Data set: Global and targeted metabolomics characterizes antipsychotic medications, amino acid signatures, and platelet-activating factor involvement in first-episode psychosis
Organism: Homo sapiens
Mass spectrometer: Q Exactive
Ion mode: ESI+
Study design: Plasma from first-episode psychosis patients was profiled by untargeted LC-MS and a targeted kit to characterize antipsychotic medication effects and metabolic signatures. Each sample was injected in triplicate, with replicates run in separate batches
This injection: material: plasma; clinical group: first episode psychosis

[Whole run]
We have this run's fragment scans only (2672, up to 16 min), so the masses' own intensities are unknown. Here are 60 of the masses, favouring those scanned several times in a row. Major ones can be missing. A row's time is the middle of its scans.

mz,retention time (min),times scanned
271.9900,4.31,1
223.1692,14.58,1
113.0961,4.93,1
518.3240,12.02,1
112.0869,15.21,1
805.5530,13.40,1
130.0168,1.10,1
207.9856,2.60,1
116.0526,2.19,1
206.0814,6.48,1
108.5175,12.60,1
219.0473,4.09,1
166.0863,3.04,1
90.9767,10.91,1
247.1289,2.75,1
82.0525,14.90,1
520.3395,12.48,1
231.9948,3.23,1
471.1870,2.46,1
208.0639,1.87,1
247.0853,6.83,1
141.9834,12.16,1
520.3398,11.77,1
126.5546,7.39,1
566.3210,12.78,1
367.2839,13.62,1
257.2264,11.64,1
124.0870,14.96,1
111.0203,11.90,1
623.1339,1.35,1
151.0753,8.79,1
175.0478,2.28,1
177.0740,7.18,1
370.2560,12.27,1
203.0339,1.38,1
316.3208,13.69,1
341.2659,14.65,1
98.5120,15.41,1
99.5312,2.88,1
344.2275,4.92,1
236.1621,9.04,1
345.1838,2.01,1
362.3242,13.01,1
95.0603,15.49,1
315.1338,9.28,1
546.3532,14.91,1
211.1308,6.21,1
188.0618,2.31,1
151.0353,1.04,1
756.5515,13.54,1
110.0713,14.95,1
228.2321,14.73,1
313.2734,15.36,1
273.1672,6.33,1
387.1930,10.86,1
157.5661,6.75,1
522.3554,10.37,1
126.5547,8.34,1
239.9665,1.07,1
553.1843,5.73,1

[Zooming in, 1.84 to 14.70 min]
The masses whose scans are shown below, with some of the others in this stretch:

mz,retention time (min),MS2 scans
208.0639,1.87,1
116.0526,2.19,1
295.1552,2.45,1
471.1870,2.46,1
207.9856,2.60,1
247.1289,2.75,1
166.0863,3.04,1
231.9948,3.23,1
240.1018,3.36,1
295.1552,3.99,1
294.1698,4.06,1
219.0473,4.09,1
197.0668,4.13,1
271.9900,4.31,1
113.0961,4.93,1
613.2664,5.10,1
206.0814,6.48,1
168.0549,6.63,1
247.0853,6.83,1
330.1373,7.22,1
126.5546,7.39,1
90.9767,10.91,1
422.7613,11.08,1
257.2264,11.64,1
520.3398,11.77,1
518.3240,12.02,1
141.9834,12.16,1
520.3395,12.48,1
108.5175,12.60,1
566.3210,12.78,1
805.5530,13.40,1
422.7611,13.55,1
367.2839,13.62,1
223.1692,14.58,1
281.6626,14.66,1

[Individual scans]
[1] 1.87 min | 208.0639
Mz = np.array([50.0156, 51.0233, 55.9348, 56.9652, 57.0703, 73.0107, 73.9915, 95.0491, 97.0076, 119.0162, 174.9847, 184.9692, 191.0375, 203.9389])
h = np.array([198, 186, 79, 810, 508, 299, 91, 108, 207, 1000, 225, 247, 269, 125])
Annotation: The ion is C7H14NO4S+.
Possible structures for C7H13NO4S [M+H]+ (probability): Isobuteine, CC(CSCC(N)C(=O)O)C(=O)O, p=21% | none of these, p=79%
Peak assignments: 50.0156 = C4H2+• | 51.0233 = C4H3+ | 57.0703 = C4H9+ (loss of C3H5NO4S) | 73.0107 = C3H5S+ (loss of C4H9NO4) | 95.0491 = C6H7O+ | 119.0162 = C4H7O2S+ (loss of C3H7NO2) | 191.0375 = C7H11O4S+ (loss of NH3)

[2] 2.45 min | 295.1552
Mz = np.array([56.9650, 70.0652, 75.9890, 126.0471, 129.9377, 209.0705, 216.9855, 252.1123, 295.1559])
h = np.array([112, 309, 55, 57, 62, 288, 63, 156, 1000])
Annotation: Tentative composition C17H19N4O+.
Peak assignments: 70.0652 = C4H8N+ | 126.0471 = C10H6+• | 209.0705 = C13H9N2O+ (loss of C4H10N2) | 252.1123 = C15H14N3O+ (loss of C2H5N) | 295.1559 = precursor

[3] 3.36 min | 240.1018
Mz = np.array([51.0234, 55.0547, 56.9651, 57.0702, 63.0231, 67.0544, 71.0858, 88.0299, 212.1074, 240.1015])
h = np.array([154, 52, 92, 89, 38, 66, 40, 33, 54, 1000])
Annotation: The ion is C15H14NO2+.
Peak assignments: 51.0234 = C4H3+ (loss of C11H11NO2) | 55.0547 = C4H7+ (loss of C11H7NO2) | 63.0231 = C5H3+ (loss of C10H11NO2) | 67.0544 = C5H7+ (loss of C10H7NO2) | 88.0299 = C7H4+• | 212.1074 = C14H14NO+ (loss of CO) | 240.1015 = precursor

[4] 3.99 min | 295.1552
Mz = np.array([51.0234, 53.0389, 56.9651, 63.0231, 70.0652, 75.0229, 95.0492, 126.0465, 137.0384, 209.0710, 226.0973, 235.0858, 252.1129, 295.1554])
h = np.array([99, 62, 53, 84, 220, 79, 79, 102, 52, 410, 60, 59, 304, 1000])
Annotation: Likely formula C17H18N4O ([M+H]+, ion C17H19N4O+). Class: Benzodiazepines.
Possible structures for C17H18N4O [M+H]+ (probability): 6-piperazin-1-yl-11H-benzo[b][1,4]benzodiazepin-3-ol, Oc1ccc2c(c1)N=C(N1CCNCC1)c1ccccc1N2, p=15% | O=C1CC=CC2=C1C(N1CCNCC1)=Nc1ccccc1N2, p=7% | 6-piperazin-1-yl-11H-benzo[b][1,4]benzodiazepin-2-ol, Oc1ccc2c(c1)Nc1ccccc1C(N1CCNCC1)=N2 (in silico), p=3% | none of these, p=75%
Peak assignments: 51.0234 = C4H3+ | 53.0389 = C4H5+ | 63.0231 = C5H3+ | 70.0652 = C4H8N+ | 95.0492 = C6H7O+ | 126.0465 = C10H6+• | 209.0710 = C13H9N2O+ (loss of C4H10N2) | 226.0973 = C13H12N3O+ (loss of C4H7N) | 235.0858 = C15H11N2O+ (loss of C2H8N2) | 252.1129 = C15H14N3O+ (loss of C2H5N) | 295.1554 = precursor

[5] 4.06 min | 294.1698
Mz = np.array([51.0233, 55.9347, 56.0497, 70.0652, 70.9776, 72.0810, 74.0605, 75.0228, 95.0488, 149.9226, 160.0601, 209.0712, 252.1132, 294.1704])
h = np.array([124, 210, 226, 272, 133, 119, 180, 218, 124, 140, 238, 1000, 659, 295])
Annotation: Fragments with one fitting formula: 74.0605 C3H8NO+, 72.0810 C4H10N+, 70.0652 C4H8N+, 56.0497 C3H6N+, 51.0233 C4H3+.

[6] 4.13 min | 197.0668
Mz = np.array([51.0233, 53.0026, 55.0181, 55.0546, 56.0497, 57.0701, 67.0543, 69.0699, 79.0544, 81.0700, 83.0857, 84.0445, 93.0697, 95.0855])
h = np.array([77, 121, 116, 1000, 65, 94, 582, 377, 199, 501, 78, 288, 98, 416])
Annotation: Tentative composition C7H9N4O3+.
Peak assignments: 51.0233 = C4H3+ (loss of C3H6N4O3) | 53.0026 = C3HO+ (loss of C4H8N4O2) | 55.0181 = C3H3O+ (loss of C4H6N4O2) | 55.0546 = C4H7+ (loss of C3H2N4O3) | 56.0497 = C3H6N+ (loss of C4H3N3O3) | 57.0701 = C4H9+ (loss of C3N4O3) | 67.0543 = C5H7+ (loss of C2H2N4O3) | 69.0699 = C5H9+ (loss of C2N4O3) | 84.0445 = C4H6NO+ (loss of C3H3N3O2)

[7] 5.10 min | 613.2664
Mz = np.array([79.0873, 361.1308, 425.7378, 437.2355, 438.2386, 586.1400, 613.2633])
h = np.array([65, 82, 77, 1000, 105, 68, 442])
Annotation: Ranked ion formulas (unconfirmed): C30H45O11S+, score 0.19. Precursor loses C6H8O6 to 437.2355.

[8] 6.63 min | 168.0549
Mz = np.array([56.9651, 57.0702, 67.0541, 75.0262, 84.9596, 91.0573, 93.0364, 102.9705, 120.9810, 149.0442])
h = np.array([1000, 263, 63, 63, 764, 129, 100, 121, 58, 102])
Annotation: Unassigned.

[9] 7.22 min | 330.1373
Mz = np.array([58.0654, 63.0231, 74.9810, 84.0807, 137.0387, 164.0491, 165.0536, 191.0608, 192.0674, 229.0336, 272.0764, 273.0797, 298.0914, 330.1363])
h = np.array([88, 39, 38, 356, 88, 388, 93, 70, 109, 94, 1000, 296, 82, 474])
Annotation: Fragments with one fitting formula: 84.0807 C5H10N+, 58.0654 C3H8N+.

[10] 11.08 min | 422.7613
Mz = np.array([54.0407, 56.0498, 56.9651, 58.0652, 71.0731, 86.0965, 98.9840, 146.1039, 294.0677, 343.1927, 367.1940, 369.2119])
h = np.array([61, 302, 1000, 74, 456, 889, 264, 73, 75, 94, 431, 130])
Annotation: Fragments with one fitting formula: 86.0965 C5H12N+, 58.0652 C3H8N+, 56.0498 C3H6N+.

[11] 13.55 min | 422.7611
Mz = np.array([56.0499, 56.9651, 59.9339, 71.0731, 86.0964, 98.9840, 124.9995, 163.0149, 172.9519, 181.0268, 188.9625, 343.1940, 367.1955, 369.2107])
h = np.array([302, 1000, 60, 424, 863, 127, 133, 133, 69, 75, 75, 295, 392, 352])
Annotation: Fragments with one fitting formula: 86.0964 C5H12N+, 56.0499 C3H6N+.

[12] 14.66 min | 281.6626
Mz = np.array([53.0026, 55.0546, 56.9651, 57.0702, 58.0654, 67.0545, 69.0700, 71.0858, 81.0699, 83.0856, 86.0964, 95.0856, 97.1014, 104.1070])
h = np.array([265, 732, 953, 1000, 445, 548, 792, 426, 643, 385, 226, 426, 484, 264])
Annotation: Fragments with one fitting formula: 81.0699 C6H9+, 71.0858 C5H11+, 69.0700 C5H9+, 67.0545 C5H7+, 58.0654 C3H8N+, 57.0702 C4H9+, 55.0546 C4H7+.

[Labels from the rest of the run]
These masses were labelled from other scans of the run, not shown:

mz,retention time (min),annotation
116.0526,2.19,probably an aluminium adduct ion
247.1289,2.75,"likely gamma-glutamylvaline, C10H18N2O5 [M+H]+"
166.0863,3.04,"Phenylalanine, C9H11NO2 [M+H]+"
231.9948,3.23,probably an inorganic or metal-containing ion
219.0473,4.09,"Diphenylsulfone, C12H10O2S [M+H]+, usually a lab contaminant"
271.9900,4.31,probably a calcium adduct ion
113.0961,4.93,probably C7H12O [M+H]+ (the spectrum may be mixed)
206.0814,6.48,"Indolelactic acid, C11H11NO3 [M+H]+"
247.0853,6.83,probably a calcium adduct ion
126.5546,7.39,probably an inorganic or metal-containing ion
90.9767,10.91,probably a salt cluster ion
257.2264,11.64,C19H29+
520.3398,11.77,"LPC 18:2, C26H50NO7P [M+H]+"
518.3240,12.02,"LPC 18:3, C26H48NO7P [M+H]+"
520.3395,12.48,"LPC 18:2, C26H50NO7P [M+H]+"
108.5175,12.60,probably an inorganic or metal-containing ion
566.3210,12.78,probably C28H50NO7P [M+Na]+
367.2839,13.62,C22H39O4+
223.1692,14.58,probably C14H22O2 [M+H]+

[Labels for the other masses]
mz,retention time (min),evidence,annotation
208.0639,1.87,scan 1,C7H14NO4S+
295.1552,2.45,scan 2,tentatively C17H19N4O+
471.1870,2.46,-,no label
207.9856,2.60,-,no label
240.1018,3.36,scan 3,C15H14NO2+
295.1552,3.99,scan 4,probably C17H18N4O [M+H]+
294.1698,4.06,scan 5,no label
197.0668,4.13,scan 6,tentatively C7H9N4O3+
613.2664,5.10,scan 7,no label
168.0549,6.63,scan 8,no label
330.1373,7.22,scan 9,no label
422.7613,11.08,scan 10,no label
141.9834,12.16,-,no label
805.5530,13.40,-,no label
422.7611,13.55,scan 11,no label
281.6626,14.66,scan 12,no label